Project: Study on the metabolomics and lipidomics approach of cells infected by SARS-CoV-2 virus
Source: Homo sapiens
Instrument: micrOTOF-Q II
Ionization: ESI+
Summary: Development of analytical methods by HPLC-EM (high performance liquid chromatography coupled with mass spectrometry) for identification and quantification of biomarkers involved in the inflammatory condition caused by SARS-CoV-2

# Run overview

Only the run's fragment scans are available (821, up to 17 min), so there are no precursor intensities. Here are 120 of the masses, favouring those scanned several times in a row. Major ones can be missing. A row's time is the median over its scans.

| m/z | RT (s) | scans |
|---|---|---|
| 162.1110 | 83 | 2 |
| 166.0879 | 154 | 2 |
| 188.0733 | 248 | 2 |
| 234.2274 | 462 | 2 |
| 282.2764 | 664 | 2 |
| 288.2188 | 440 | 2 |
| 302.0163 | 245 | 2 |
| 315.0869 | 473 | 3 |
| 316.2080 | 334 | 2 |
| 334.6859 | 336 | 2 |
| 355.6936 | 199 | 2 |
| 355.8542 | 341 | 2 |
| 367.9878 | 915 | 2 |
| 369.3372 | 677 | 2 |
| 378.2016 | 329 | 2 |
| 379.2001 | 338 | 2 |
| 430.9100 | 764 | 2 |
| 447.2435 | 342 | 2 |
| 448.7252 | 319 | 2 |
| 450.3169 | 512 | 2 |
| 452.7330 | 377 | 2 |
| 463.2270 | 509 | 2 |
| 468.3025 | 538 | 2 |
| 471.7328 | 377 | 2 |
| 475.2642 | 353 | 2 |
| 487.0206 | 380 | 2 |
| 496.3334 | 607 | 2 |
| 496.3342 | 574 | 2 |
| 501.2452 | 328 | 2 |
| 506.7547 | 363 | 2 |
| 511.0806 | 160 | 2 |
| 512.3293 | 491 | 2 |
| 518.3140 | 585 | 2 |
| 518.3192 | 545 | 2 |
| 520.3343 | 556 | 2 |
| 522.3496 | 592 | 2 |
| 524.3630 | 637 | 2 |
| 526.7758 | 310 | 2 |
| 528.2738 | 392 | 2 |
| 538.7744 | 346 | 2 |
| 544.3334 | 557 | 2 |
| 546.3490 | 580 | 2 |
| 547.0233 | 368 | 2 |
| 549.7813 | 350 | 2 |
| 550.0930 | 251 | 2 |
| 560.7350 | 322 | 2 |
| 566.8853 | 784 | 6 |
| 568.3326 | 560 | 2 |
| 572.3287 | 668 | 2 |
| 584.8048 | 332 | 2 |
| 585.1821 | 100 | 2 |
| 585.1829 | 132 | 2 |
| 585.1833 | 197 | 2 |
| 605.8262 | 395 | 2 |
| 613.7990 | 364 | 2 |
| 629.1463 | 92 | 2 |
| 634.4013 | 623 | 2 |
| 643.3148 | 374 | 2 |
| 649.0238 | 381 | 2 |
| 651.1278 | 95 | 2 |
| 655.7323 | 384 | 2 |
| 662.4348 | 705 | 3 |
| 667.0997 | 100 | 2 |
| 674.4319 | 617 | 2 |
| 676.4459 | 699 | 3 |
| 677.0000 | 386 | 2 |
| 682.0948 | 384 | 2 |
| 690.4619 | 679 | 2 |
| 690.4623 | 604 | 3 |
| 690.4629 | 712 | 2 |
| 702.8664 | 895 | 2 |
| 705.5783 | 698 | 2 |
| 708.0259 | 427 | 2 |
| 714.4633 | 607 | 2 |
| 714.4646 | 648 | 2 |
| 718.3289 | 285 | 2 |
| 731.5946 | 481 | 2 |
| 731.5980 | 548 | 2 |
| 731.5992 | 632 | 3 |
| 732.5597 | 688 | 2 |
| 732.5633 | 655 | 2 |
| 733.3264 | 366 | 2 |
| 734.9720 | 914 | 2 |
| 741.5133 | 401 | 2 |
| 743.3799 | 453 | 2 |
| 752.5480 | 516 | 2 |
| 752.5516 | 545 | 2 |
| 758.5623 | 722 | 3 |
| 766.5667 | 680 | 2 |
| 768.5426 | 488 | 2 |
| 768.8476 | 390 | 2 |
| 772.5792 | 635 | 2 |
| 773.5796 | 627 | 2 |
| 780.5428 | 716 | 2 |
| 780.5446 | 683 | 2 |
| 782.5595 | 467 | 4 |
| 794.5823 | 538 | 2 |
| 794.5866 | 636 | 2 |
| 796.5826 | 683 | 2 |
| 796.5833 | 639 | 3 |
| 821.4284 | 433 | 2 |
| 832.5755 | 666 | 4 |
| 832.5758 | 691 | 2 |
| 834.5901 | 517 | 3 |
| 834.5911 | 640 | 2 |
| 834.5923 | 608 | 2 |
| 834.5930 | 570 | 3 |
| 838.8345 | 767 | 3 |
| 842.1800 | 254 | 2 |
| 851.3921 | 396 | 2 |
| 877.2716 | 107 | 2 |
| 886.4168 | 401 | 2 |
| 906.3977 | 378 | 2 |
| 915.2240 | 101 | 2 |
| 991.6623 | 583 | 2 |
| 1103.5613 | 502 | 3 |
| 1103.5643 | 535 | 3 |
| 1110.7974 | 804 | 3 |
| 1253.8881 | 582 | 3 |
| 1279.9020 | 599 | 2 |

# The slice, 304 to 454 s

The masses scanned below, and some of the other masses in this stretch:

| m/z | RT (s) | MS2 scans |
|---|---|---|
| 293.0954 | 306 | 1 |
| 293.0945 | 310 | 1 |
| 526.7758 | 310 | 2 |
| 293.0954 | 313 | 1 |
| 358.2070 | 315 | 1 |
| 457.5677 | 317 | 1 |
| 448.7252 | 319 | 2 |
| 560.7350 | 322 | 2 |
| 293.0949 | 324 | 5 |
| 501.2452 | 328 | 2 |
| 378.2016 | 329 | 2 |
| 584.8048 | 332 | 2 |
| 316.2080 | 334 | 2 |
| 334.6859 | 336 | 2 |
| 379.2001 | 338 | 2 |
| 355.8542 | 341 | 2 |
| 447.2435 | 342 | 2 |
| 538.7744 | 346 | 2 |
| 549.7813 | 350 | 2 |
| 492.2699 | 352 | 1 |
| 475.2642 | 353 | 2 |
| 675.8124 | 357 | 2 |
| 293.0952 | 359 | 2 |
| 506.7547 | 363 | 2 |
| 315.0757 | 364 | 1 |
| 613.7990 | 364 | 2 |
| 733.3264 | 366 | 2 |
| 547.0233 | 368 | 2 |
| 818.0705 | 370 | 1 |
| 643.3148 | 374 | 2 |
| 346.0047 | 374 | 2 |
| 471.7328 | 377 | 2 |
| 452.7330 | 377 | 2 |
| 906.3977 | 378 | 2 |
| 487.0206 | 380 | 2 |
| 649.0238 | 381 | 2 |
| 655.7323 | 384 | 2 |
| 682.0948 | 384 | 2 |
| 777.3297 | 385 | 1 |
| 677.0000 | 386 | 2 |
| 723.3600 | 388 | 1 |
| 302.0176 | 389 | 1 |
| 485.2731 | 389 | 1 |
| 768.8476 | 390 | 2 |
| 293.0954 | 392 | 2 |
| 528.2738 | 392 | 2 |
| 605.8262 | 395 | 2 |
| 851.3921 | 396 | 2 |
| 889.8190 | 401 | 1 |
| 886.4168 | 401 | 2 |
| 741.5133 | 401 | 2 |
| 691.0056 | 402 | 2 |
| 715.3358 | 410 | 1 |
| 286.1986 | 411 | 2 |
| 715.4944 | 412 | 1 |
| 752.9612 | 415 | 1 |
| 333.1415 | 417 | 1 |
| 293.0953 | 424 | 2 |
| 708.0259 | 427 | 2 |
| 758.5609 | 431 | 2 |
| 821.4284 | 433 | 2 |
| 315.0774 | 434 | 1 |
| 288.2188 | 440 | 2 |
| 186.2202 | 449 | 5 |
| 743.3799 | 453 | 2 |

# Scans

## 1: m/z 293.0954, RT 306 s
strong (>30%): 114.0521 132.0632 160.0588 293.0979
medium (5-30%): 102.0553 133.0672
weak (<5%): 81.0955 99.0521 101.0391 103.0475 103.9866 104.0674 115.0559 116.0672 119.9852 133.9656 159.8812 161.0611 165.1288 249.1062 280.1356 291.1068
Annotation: Ion formula C10H17N2O8+; adduct and structure open. A better scan would help confirm this.

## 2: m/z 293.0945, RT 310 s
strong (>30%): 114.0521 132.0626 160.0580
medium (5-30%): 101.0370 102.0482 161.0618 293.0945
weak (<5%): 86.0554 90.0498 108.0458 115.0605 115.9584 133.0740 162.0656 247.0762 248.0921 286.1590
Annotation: Best ion formula, uncertain: C10H17N2O8+. A better scan would help confirm this.

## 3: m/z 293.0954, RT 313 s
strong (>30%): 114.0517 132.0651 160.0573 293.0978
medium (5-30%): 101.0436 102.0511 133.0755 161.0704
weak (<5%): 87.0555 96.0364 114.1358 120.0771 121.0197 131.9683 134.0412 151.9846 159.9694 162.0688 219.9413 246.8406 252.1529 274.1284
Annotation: Ion formula C10H17N2O8+; adduct and structure open. A better scan would help confirm this.

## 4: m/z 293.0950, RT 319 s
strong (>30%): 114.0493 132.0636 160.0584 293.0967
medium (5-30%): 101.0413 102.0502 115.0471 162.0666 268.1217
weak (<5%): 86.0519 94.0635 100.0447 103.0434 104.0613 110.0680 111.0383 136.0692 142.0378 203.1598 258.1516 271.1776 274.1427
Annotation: Best ion formula, uncertain: C10H17N2O8+. A better scan would help confirm this.

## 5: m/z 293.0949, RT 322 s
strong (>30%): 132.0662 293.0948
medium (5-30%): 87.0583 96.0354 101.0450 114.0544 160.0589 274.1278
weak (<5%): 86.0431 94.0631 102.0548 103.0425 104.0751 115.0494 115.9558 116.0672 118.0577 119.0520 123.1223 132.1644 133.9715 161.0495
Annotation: Best ion formula, uncertain: C10H17N2O8+. A better scan would help confirm this.

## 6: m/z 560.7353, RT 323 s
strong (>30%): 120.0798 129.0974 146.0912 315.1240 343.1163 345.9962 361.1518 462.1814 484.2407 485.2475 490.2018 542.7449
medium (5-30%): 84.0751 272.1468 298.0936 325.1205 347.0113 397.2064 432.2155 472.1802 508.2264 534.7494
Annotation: Small ions: 146.0912 C5H12N3O2+, 120.0798 C8H10N+. Commonly read as 120.0798 (phenylalanine immonium), though other structures fit.

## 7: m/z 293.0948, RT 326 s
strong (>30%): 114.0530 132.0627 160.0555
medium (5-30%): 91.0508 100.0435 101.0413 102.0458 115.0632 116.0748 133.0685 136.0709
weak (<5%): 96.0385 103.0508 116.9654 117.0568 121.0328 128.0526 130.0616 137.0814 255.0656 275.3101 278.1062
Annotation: Best ion formula, uncertain: C10H17N2O8+. A better scan would help confirm this.

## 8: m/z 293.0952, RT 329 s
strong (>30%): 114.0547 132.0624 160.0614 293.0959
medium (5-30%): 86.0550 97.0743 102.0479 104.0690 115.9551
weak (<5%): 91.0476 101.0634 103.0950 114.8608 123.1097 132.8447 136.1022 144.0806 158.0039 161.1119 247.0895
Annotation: Best ion formula, uncertain: C10H17N2O8+. A better scan would help confirm this.

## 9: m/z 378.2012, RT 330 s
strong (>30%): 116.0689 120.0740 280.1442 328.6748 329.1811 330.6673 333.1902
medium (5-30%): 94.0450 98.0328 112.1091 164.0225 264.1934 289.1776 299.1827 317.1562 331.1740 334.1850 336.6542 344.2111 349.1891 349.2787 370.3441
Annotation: Small ions: 116.0689 C5H10NO2+.

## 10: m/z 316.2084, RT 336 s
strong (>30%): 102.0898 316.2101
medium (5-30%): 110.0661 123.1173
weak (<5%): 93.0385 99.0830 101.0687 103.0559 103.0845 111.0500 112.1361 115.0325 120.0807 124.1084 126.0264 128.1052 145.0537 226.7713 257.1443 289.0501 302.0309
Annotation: Best ion formula, uncertain: C16H30NO5+. The call may need more than this one scan.
Peak formulas, by exact mass: 102.0898 C5H12NO+; 316.2101 C16H30NO5+ (precursor)

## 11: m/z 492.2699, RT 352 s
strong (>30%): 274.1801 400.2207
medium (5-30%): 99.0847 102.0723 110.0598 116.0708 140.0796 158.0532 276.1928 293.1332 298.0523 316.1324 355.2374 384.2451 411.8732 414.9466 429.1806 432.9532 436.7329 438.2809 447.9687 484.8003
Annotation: Small ions: 116.0708 C5H10NO2+, 110.0598 C6H8NO+.

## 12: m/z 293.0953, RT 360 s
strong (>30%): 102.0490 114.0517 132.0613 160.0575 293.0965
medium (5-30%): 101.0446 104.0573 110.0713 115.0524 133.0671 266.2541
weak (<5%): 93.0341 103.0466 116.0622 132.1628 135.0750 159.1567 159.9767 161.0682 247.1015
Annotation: Best ion formula, uncertain: C10H17N2O8+. A better scan would help confirm this. Some main peaks are unassigned, so the spectrum may be mixed.

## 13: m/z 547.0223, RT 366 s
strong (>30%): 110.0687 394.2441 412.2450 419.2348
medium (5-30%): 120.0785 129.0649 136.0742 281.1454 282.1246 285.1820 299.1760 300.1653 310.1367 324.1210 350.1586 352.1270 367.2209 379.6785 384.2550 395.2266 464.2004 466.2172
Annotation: Small ions: 129.0649 C5H9N2O2+.

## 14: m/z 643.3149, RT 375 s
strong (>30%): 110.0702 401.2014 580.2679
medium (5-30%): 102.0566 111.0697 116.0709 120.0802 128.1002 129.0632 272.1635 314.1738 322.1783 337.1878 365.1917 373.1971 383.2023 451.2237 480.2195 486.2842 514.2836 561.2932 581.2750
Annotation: Small ions: 120.0802 C8H10N+, 116.0709 C5H10NO2+, 110.0702 C5H8N3+. Commonly read as 120.0802 (phenylalanine immonium), 110.0702 (histidine immonium), though other structures fit.

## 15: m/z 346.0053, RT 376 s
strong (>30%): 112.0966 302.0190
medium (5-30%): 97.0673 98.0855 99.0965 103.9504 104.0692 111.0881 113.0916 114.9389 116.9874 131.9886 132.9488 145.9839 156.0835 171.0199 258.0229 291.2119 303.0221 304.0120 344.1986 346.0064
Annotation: Small ions: 104.0692 C4H10NO2+.

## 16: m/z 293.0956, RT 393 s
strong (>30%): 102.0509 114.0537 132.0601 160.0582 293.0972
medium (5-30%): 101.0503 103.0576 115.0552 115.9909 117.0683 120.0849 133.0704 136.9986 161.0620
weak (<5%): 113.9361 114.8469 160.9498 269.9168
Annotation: Ion formula C10H17N2O8+; adduct and structure open. A better scan would help confirm this.

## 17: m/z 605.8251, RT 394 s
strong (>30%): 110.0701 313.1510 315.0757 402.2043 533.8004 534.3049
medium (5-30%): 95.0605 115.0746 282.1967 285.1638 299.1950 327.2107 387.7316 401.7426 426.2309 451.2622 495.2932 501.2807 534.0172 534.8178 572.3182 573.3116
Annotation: Small ions: 110.0701 C5H8N3+, 95.0605 C5H7N2+. Commonly read as 110.0701 (histidine immonium), though other structures fit.

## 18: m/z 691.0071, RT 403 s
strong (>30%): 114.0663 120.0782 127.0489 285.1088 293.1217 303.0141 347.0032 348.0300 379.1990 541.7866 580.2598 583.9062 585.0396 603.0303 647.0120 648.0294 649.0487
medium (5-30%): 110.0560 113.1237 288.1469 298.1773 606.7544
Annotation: Small ions: 127.0489 C5H7N2O2+.

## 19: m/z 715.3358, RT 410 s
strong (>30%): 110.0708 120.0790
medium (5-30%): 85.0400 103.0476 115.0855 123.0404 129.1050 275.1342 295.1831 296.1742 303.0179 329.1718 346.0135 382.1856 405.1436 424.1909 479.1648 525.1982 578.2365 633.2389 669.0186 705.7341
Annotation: Small ions: 115.0855 C5H11N2O+, 85.0400 C3H5N2O+.

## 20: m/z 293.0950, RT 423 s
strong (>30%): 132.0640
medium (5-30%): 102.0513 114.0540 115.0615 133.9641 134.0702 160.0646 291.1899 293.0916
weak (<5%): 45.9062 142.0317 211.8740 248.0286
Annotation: C10H16N2O8, seen as [M+H]+; assigned to EDTA, O=C(O)CN(CCN(CC(=O)O)CC(=O)O)CC(=O)O. Likely class: Carboxylic acids and derivatives.
Peak formulas, by exact mass: 114.0540 C5H8NO2+ (loss of C5H9NO6); 132.0640 C5H10NO3+ (loss of C5H7NO5)
Possible structures for C10H16N2O8 [M+H]+ (probability): EDTA, O=C(O)CN(CCN(CC(=O)O)CC(=O)O)CC(=O)O: 0.91; none of these: 0.09

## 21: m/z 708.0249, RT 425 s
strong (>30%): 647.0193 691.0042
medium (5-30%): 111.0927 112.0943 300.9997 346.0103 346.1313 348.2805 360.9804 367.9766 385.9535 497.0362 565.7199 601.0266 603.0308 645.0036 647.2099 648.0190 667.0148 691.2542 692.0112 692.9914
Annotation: Formula candidates: C27H18NO22+, score 0.26.

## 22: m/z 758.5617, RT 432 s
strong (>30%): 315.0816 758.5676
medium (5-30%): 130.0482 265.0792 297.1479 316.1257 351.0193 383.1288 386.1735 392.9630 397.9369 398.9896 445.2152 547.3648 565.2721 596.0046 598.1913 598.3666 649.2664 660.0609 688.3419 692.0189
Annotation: Best ion formula, uncertain: C42H81NO8P+. A better scan would help confirm this.

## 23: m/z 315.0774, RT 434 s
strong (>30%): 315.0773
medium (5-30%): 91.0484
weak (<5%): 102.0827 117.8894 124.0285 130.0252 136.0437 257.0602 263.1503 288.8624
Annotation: Best ion formula, uncertain: C16H15N2O3S+.

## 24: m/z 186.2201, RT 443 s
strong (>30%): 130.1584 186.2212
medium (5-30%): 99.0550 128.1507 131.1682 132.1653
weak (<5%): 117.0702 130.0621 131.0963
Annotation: Ion formula C12H28N+; adduct and structure open. Likely class: Organonitrogen compounds.
Peak formulas, by exact mass: 130.1584 C8H20N+ (loss of C4H8); 186.2212 C12H28N+ (precursor)

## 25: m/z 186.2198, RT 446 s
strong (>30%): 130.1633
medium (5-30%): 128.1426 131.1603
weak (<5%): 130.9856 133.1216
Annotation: Ion formula C12H28N+; adduct and structure open. Some main peaks are unassigned, so the spectrum may be mixed.

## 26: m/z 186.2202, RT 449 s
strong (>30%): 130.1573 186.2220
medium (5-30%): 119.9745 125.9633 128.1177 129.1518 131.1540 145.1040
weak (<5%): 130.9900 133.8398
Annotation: Ion formula C12H28N+; adduct and structure open. Likely class: Organonitrogen compounds.
Peak formulas, by exact mass: 130.1573 C8H20N+ (loss of C4H8); 186.2220 C12H28N+ (precursor)

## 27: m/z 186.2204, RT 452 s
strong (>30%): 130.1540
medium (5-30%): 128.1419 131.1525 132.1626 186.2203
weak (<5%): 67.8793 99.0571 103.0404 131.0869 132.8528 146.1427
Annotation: Ion formula C12H28N+; adduct and structure open. A better scan would help confirm this. Some main peaks are unassigned, so the spectrum may be mixed.

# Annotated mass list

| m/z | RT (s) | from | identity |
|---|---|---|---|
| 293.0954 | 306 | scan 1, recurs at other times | probably C10H17N2O8+ (perhaps background, or a peak's tail) |
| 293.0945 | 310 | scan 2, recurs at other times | tentatively C10H17N2O8+ (perhaps background, or a peak's tail) |
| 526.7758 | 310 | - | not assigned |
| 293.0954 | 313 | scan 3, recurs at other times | probably C10H17N2O8+ (perhaps background, or a peak's tail) |
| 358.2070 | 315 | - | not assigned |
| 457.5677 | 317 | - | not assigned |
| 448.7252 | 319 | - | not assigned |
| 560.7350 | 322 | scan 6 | not assigned |
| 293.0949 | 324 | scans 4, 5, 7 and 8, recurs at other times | tentatively C10H17N2O8+ (perhaps background, or a peak's tail) |
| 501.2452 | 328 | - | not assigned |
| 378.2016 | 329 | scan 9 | not assigned |
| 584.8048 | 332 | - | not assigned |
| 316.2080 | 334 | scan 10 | tentatively C16H30NO5+ |
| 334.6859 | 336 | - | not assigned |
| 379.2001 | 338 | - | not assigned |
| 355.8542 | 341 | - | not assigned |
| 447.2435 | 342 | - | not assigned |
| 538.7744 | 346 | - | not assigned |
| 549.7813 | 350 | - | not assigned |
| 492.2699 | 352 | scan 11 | not assigned |
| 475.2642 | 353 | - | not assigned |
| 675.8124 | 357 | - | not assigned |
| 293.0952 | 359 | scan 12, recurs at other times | tentatively C10H17N2O8+ (the spectrum may be mixed) (perhaps background, or a peak's tail) |
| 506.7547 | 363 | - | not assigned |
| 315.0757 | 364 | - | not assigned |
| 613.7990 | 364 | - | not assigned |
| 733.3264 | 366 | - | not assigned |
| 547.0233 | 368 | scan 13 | not assigned |
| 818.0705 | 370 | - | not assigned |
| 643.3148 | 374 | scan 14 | not assigned |
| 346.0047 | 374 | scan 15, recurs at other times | not assigned (perhaps background, or a peak's tail) |
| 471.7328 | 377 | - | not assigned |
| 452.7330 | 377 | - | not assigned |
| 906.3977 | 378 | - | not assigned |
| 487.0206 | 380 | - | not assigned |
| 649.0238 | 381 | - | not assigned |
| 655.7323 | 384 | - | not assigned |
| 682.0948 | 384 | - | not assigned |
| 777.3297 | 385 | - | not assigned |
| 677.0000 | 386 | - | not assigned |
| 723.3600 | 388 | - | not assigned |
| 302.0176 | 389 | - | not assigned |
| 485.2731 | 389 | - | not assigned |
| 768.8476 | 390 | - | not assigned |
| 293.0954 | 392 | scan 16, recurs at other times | probably C10H17N2O8+ (perhaps background, or a peak's tail) |
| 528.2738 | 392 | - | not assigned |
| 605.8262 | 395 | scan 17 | not assigned |
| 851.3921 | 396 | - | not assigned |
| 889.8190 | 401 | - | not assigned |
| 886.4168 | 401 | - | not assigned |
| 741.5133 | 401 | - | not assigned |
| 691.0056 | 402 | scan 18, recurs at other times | not assigned (perhaps background, or a peak's tail) |
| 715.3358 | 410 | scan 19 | not assigned |
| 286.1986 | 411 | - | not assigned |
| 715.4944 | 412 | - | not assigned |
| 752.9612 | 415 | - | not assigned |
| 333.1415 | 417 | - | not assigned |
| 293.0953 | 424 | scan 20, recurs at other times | EDTA, C10H16N2O8 [M+H]+, usually a lab contaminant (perhaps background, or a peak's tail) |
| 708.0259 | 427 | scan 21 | not assigned |
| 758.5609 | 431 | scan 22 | tentatively C42H81NO8P+ |
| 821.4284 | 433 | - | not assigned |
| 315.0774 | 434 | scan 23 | tentatively C16H15N2O3S+ |
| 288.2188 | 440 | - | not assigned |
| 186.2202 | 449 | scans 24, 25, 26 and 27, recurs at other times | C12H28N+ (perhaps background, or a peak's tail) |
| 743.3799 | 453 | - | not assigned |